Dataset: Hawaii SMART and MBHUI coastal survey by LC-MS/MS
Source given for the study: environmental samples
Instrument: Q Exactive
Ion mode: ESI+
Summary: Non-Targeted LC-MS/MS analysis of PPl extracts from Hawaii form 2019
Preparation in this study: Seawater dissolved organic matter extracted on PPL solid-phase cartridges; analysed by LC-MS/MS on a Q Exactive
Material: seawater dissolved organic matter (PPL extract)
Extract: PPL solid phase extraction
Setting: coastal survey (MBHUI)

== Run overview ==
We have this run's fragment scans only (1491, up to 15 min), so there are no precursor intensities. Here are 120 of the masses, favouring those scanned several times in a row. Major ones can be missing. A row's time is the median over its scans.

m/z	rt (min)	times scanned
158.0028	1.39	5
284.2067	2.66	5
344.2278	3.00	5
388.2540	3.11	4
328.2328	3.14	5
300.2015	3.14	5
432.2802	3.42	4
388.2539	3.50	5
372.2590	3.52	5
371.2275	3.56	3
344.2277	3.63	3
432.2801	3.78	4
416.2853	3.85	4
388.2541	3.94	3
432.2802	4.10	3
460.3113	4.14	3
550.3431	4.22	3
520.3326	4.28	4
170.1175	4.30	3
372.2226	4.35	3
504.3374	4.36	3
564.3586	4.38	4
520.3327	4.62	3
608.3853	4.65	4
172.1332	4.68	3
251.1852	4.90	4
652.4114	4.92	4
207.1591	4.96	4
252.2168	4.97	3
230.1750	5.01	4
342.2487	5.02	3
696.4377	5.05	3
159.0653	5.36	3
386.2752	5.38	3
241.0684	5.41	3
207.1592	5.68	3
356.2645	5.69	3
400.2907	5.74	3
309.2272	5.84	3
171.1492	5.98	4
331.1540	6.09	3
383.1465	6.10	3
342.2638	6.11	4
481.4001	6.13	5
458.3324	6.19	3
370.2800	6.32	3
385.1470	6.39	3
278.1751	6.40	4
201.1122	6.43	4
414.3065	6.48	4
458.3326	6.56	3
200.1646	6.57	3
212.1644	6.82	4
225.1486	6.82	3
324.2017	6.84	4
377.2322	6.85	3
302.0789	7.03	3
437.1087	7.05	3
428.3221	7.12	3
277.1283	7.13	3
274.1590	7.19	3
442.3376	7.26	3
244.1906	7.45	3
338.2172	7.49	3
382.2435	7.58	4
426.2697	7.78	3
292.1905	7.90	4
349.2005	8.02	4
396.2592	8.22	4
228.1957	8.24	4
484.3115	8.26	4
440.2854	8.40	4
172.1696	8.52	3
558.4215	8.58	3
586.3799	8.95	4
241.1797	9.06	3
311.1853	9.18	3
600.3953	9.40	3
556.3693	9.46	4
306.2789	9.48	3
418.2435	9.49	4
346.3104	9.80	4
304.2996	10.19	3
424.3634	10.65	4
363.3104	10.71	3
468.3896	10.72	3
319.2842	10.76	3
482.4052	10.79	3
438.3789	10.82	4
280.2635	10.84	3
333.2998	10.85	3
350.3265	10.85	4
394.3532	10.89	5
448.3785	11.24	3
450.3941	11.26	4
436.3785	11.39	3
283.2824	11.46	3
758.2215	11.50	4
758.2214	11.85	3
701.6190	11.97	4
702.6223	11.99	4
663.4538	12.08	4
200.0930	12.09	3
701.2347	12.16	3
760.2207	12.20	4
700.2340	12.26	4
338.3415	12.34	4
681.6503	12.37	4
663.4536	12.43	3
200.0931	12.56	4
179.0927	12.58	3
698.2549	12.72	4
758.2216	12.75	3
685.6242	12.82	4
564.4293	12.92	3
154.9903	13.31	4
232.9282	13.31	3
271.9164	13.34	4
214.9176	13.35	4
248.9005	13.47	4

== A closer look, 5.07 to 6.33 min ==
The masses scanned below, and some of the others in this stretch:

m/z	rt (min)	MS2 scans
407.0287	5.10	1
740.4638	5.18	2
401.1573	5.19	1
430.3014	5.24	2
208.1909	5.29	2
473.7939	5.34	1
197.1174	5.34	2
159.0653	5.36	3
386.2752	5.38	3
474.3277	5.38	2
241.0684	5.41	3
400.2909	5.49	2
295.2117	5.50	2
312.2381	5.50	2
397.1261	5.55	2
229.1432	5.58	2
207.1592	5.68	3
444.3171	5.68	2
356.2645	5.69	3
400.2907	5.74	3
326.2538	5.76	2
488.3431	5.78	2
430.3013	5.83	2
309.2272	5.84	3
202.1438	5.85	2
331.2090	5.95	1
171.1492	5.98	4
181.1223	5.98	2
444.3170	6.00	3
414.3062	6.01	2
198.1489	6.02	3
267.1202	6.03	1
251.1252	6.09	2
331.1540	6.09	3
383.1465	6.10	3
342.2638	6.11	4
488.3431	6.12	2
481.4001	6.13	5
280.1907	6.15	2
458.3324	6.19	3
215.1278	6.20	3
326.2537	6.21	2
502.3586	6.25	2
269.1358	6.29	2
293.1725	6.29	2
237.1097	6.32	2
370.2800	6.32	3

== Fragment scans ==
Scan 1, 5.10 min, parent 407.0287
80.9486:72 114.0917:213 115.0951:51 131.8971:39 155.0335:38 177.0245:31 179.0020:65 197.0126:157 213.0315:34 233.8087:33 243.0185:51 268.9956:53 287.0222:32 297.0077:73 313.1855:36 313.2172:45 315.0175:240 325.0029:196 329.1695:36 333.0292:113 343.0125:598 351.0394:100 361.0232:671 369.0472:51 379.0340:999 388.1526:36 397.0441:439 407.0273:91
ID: Losses from the precursor: C2H2O3 to 333.0292. Fragments with one fitting formula: 114.0917 C6H12NO+. Formula candidates: C17H12ClN2O8+ 0.09. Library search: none.

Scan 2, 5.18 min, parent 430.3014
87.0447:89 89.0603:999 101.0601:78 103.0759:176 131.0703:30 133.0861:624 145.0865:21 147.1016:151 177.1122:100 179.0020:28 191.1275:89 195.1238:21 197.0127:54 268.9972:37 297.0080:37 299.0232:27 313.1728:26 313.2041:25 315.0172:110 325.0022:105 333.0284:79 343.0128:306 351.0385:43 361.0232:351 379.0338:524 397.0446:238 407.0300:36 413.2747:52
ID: Tentative composition C19H44NO9+.
Assigned peaks:
413.2747 C19H41O9+
191.1275 C9H19O4+
177.1122 C8H17O4+
147.1016 C7H15O3+
133.0861 C6H13O3+
103.0759 C5H11O2+
101.0601 C5H9O2+
89.0603 C4H9O2+
87.0447 C4H7O2+

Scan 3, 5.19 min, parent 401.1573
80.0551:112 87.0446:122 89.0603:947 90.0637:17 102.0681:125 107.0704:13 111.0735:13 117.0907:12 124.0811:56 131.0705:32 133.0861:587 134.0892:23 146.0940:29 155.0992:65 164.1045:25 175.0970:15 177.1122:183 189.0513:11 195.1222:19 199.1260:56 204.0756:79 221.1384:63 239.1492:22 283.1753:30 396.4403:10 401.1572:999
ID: Fragments with one fitting formula: 133.0861 C6H13O3+, 89.0603 C4H9O2+, 87.0446 C4H7O2+. Formula candidates: C15H30O10P+ 0.42. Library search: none.

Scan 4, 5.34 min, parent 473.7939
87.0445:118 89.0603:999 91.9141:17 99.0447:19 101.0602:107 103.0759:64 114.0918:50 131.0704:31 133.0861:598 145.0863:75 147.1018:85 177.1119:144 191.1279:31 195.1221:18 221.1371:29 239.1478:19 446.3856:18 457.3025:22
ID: Fragments with one fitting formula: 147.1018 C7H15O3+, 145.0863 C7H13O3+, 133.0861 C6H13O3+, 114.0918 C6H12NO+, 103.0759 C5H11O2+, 101.0602 C5H9O2+, 89.0603 C4H9O2+, 87.0445 C4H7O2+. No confident formula. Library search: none.

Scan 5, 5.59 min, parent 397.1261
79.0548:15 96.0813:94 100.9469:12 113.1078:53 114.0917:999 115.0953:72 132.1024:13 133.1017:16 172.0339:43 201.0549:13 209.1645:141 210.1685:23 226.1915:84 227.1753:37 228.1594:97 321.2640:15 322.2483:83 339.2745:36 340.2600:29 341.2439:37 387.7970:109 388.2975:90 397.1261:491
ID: Fragments with one fitting formula: 114.0917 C6H12NO+, 113.1078 C6H13N2+, 96.0813 C6H10N+. No confident formula. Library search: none.

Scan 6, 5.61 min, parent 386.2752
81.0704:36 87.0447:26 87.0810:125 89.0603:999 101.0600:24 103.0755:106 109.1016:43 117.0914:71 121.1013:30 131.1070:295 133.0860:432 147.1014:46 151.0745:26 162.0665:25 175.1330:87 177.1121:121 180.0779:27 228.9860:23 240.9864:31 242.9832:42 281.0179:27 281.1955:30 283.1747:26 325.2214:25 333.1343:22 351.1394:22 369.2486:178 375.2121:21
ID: [M+NH4]+ of C17H36O8; best candidate, uncertain: CCCOCCOCCOCCOCCOCCOCCOCCO. Likely class: Organooxygen compounds.
Assigned peaks:
369.2486 C17H37O8+
177.1121 C8H17O4+
175.1330 C9H19O3+
147.1014 C7H15O3+
133.0860 C6H13O3+
131.1070 C7H15O2+
117.0914 C6H13O2+
109.1016 C8H13+
103.0755 C5H11O2+
89.0603 C4H9O2+
87.0810 C5H11O+
Possible structures for C17H36O8 [M+NH4]+ (probability):
CCCOCCOCCOCCOCCOCCOCCOCCO, p=62%
CC(C)OCCOCCOCCOCCOCCOCCOCCO, p=6%
something else, p=32%

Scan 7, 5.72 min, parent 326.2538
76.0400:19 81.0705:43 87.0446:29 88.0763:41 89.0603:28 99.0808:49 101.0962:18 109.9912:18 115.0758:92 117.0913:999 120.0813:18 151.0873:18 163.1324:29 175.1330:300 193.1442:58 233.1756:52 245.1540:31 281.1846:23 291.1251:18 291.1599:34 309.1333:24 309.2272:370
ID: [M+NH4]+ of C15H32O6; a weak lead is PPG (5), CC(O)COC(C)COC(C)COC(C)COC(C)CO or something close to it. Likely class: Organooxygen compounds.
Assigned peaks:
233.1756 C12H25O4+
193.1442 C9H21O4+
175.1330 C9H19O3+
117.0913 C6H13O2+
115.0758 C6H11O2+
99.0808 C6H11O+
81.0705 C6H9+
Possible structures for C15H32O6 [M+NH4]+ (probability):
PPG (5), CC(O)COC(C)COC(C)COC(C)COC(C)CO, p=33%
OCCCOCCCOCCCOCCCOCCCO, p=22%
CC(O)COCC(C)OCC(C)OCC(C)OCC(C)O (in silico), p=6%
CC(O)COC(C)COCC(C)OCC(C)OCC(C)O, p=4%
CC(O)COCC(C)OC(C)COCC(C)OC(C)CO, p=3%
something else, p=32%

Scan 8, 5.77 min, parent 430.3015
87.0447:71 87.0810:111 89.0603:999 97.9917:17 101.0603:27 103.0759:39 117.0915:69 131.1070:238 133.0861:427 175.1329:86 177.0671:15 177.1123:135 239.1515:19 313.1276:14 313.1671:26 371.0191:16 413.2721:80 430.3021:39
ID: [M+NH4]+ of C19H40O9; best candidate, uncertain: CCCOCCOCCOCCOCCOCCOCCOCCOCCO. Likely class: Organooxygen compounds.
Assigned peaks:
430.3021 precursor
177.1123 C8H17O4+
175.1329 C9H19O3+
133.0861 C6H13O3+
131.1070 C7H15O2+
117.0915 C6H13O2+
89.0603 C4H9O2+
87.0810 C5H11O+
87.0447 C4H7O2+
Possible structures for C19H40O9 [M+NH4]+ (probability):
CCCOCCOCCOCCOCCOCCOCCOCCOCCO, p=55%
CC(C)OCCOCCOCCOCCOCCOCCOCCOCCO, p=7%
something else, p=38%

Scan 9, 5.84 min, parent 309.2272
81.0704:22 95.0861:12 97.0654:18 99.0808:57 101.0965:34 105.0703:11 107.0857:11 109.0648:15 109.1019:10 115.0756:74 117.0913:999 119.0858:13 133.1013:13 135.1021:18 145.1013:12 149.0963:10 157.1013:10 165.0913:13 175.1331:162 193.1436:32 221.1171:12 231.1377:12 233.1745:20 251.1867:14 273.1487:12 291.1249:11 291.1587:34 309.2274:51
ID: Appears at about the same time as scan 7, and the two masses fit one molecule, C15H32O6, as [M+NH4]+ there and [M+H]+ here. [M+H]+ of C15H32O6; a weak lead is PPG (5), CC(O)COC(C)COC(C)COC(C)COC(C)CO or something close to it. Likely class: Organooxygen compounds.
Assigned peaks:
309.2274 precursor
175.1331 C9H19O3+
117.0913 C6H13O2+
115.0756 C6H11O2+
99.0808 C6H11O+
Possible structures for C15H32O6 [M+H]+ (probability):
PPG (5), CC(O)COC(C)COC(C)COC(C)COC(C)CO, p=20%
OCCCOCCCOCCCOCCCOCCCO, p=10%
CC(O)COCC(C)OC(C)COCC(C)OC(C)CO, p=8%
CC(O)COC(C)COCC(C)OCC(C)OCC(C)O, p=5%
CC(O)COCC(C)OCC(C)OCC(C)OCC(C)O (in silico), p=3%
something else, p=54%

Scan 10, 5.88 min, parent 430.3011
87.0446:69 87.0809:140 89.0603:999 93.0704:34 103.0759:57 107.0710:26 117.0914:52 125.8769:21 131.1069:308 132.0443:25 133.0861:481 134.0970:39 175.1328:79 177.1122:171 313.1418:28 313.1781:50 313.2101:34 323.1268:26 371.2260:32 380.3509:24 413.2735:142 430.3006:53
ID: [M+NH4]+ of C19H40O9; best candidate, uncertain: CCCOCCOCCOCCOCCOCCOCCOCCOCCO. Likely class: Organooxygen compounds.
Assigned peaks:
430.3006 precursor
177.1122 C8H17O4+
175.1328 C9H19O3+
133.0861 C6H13O3+
131.1069 C7H15O2+
117.0914 C6H13O2+
103.0759 C5H11O2+
89.0603 C4H9O2+
87.0809 C5H11O+
87.0446 C4H7O2+
Possible structures for C19H40O9 [M+NH4]+ (probability):
CCCOCCOCCOCCOCCOCCOCCOCCOCCO, p=54%
CC(C)OCCOCCOCCOCCOCCOCCOCCOCCO, p=7%
something else, p=39%

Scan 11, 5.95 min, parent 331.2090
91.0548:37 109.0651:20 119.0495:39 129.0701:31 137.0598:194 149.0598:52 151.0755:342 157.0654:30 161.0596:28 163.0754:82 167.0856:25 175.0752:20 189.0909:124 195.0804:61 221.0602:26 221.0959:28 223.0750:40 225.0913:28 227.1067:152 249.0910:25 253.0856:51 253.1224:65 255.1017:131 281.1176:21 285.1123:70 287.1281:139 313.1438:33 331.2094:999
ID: Tentative composition C15H32NaO6+. This ion alone may not settle the call.

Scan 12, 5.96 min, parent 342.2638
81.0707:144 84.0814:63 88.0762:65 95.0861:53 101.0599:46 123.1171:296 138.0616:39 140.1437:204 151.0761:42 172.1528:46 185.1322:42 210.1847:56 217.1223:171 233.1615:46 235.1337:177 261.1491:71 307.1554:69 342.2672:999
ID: Formula candidates: C19H36NO4+ 0.73. Under C19H36NO4+: peaks explained: 185.1322 C14H17+, 151.0761 C9H11O2+, 140.1437 C9H18N+, 123.1171 C9H15+, 101.0599 C5H9O2+, 95.0861 C7H11+, 88.0762 C4H10NO+, 84.0814 C5H10N+, 81.0707 C6H9+. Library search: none.

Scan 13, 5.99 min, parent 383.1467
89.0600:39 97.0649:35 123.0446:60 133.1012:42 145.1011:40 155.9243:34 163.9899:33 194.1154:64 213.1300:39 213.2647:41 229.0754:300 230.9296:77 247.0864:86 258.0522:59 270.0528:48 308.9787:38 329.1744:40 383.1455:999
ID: Fragments with one fitting formula: 145.1011 C11H13+, 133.1012 C10H13+, 123.0446 C7H7O2+, 97.0649 C6H9O+, 89.0600 C4H9O2+. No confident formula. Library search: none.

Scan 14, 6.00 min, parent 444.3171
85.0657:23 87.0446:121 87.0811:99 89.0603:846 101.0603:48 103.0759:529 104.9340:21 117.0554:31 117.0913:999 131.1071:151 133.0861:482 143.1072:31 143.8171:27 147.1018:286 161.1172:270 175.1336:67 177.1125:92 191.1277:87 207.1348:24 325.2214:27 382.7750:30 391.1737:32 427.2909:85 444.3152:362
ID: Ion C20H46NO9+, likely [M+NH4]+ of C20H42O9; structure open. Likely class: Organooxygen compounds.
Assigned peaks:
444.3152 precursor
427.2909 C20H43O9+
191.1277 C9H19O4+
177.1125 C8H17O4+
175.1336 C9H19O3+
161.1172 C8H17O3+
147.1018 C7H15O3+
133.0861 C6H13O3+
131.1071 C7H15O2+
117.0913 C6H13O2+
103.0759 C5H11O2+
101.0603 C5H9O2+
89.0603 C4H9O2+
87.0811 C5H11O+
87.0446 C4H7O2+

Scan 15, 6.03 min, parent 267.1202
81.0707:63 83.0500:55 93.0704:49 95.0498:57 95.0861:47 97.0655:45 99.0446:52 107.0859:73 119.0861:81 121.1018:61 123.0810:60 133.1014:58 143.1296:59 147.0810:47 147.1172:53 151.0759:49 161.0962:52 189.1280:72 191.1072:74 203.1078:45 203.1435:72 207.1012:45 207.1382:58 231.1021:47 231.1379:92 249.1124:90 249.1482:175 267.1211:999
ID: Tentative composition C12H20NaO5+. This spectrum alone may not be enough to confirm it.
Assigned peaks:
267.1211 precursor
191.1072 C12H15O2+
161.0962 C11H13O+
151.0759 C9H11O2+
147.1172 C11H15+
147.0810 C10H11O+
133.1014 C10H13+
123.0810 C8H11O+
121.1018 C9H13+
119.0861 C9H11+
107.0859 C8H11+
99.0446 C5H7O2+
97.0655 C6H9O+
95.0861 C7H11+
95.0498 C6H7O+
93.0704 C7H9+
83.0500 C5H7O+
81.0707 C6H9+

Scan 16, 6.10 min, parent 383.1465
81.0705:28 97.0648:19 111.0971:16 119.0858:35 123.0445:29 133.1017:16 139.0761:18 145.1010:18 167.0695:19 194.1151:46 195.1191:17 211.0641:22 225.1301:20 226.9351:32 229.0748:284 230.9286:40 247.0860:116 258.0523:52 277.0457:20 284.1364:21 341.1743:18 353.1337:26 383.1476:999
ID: The ion is C20H24NaO6+. This ion alone may not settle the call.

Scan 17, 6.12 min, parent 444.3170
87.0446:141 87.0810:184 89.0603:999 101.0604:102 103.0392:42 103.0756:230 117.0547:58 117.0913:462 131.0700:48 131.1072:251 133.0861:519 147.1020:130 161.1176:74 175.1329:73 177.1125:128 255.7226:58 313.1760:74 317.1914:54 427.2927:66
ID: Ion C20H46NO9+, likely [M+NH4]+ of C20H42O9; structure open. Likely class: Organooxygen compounds.
Assigned peaks:
427.2927 C20H43O9+
177.1125 C8H17O4+
175.1329 C9H19O3+
161.1176 C8H17O3+
147.1020 C7H15O3+
133.0861 C6H13O3+
131.1072 C7H15O2+
131.0700 C6H11O3+
117.0913 C6H13O2+
117.0547 C5H9O3+
103.0756 C5H11O2+
103.0392 C4H7O3+
101.0604 C5H9O2+
89.0603 C4H9O2+
87.0810 C5H11O+
87.0446 C4H7O2+

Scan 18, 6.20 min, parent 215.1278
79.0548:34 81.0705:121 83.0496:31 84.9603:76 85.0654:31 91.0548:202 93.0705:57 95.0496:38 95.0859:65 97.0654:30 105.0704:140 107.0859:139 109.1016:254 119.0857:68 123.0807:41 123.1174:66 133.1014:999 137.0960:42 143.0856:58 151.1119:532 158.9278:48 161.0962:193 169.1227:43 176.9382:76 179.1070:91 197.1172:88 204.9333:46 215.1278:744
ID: A weak lead: FA 11:2;O2, C11H18O4, [M+H]+.
Assigned peaks:
215.1278 precursor
197.1172 C11H17O3+
179.1070 C11H15O2+
169.1227 C10H17O2+
161.0962 C11H13O+
151.1119 C10H15O+
143.0856 C11H11+
137.0960 C9H13O+
133.1014 C10H13+
123.1174 C9H15+
123.0807 C8H11O+
119.0857 C9H11+
109.1016 C8H13+
107.0859 C8H11+
105.0704 C8H9+
95.0859 C7H11+
93.0705 C7H9+
91.0548 C7H7+
81.0705 C6H9+

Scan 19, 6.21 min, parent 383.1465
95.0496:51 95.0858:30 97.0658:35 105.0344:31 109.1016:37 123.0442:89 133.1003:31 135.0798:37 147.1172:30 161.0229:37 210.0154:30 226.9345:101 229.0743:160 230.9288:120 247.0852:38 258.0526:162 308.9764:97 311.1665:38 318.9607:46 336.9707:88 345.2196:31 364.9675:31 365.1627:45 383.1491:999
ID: Tentative composition C20H24NaO6+.

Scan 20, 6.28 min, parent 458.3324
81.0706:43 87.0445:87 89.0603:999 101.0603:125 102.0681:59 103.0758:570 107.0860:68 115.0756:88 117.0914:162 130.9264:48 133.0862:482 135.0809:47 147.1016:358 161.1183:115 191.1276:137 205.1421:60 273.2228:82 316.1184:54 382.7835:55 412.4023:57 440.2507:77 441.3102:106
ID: Ion C21H48NO9+, likely [M+NH4]+ of C21H44O9; structure open. Likely class: Organooxygen compounds.
Assigned peaks:
191.1276 C9H19O4+
161.1183 C8H17O3+
147.1016 C7H15O3+
135.0809 C9H11O+
133.0862 C6H13O3+
117.0914 C6H13O2+
115.0756 C6H11O2+
107.0860 C8H11+
103.0758 C5H11O2+
101.0603 C5H9O2+
89.0603 C4H9O2+
87.0445 C4H7O2+
81.0706 C6H9+

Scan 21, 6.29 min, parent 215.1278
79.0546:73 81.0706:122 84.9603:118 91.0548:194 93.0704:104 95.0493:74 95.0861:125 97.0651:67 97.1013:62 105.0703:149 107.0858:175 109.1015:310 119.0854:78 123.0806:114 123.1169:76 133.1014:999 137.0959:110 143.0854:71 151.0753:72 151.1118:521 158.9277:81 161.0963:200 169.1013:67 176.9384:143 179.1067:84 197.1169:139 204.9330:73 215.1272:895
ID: A weak lead: FA 11:2;O2, C11H18O4, [M+H]+.
Assigned peaks:
215.1272 precursor
179.1067 C11H15O2+
161.0963 C11H13O+
151.1118 C10H15O+
151.0753 C9H11O2+
143.0854 C11H11+
137.0959 C9H13O+
133.1014 C10H13+
123.1169 C9H15+
123.0806 C8H11O+
119.0854 C9H11+
109.1015 C8H13+
107.0858 C8H11+
105.0703 C8H9+
97.1013 C7H13+
97.0651 C6H9O+
95.0861 C7H11+
95.0493 C6H7O+
93.0704 C7H9+
91.0548 C7H7+
81.0706 C6H9+
79.0546 C6H7+

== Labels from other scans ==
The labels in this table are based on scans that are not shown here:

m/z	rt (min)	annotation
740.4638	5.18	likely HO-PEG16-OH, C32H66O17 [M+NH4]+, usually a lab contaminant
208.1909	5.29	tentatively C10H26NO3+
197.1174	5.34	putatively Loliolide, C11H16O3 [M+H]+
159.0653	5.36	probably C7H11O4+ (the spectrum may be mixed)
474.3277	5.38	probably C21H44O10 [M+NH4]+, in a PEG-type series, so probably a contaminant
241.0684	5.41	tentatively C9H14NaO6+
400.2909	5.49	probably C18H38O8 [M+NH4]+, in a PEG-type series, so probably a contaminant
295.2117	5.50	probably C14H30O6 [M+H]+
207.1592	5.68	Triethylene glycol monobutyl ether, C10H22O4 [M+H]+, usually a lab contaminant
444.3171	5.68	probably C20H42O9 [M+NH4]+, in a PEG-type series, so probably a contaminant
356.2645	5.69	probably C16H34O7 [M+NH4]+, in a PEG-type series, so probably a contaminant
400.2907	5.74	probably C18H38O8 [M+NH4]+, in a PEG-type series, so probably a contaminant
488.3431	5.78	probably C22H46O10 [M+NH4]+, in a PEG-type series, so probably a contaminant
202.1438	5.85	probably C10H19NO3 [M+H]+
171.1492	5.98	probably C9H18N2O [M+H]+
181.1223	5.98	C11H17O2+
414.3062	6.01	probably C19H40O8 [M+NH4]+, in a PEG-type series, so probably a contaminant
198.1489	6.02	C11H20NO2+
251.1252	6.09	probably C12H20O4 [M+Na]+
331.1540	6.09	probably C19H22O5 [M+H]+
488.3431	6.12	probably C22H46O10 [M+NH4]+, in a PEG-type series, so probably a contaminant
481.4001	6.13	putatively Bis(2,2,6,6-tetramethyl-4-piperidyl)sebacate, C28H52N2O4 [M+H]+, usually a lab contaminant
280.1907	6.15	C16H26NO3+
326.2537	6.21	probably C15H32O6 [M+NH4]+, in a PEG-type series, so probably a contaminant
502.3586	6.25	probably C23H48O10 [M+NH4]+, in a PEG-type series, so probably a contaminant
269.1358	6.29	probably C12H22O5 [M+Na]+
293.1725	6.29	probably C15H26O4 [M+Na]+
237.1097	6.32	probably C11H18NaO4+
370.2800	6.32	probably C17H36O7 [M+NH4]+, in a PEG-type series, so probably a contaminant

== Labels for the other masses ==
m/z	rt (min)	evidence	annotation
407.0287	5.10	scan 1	no label
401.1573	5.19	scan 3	no label
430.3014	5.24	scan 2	tentatively C19H44NO9+, in a PEG-type series, so probably a contaminant
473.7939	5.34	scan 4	no label
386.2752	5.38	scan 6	tentatively CCCOCCOCCOCCOCCOCCOCCOCCO, C17H36O8 [M+NH4]+, usually a lab contaminant
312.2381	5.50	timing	probably [M+NH4]+ of the molecule that gives 295.2117 (C14H30O6)
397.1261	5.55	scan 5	no label
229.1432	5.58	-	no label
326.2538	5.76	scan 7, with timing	probably [M+NH4]+ of the molecule that gives 309.2272 (tentatively PPG (5) or an isomer), usually a lab contaminant
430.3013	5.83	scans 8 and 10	tentatively CCCOCCOCCOCCOCCOCCOCCOCCOCCO, C19H40O9 [M+NH4]+, usually a lab contaminant
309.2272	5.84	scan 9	tentatively PPG (5) or an isomer, C15H32O6 [M+H]+, usually a lab contaminant
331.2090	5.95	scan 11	tentatively C15H32NaO6+
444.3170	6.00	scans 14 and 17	probably C20H42O9 [M+NH4]+, in a PEG-type series, so probably a contaminant
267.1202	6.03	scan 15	tentatively C12H20NaO5+
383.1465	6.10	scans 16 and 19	probably C20H24NaO6+
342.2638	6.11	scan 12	no label
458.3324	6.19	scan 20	probably C21H44O9 [M+NH4]+, in a PEG-type series, so probably a contaminant
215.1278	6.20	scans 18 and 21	tentatively FA 11:2;O2, C11H18O4 [M+H]+

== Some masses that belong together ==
- At 5.50 min, 2 masses probably come from one molecule, C14H30O6: 295.2117 [M+H]+ and 312.2381 [M+NH4]+.
- At 5.84 min, 2 masses probably come from one molecule, tentatively PPG (5) or an isomer (C15H32O6), usually a lab contaminant: 309.2272 [M+H]+ and 326.2538 [M+NH4]+.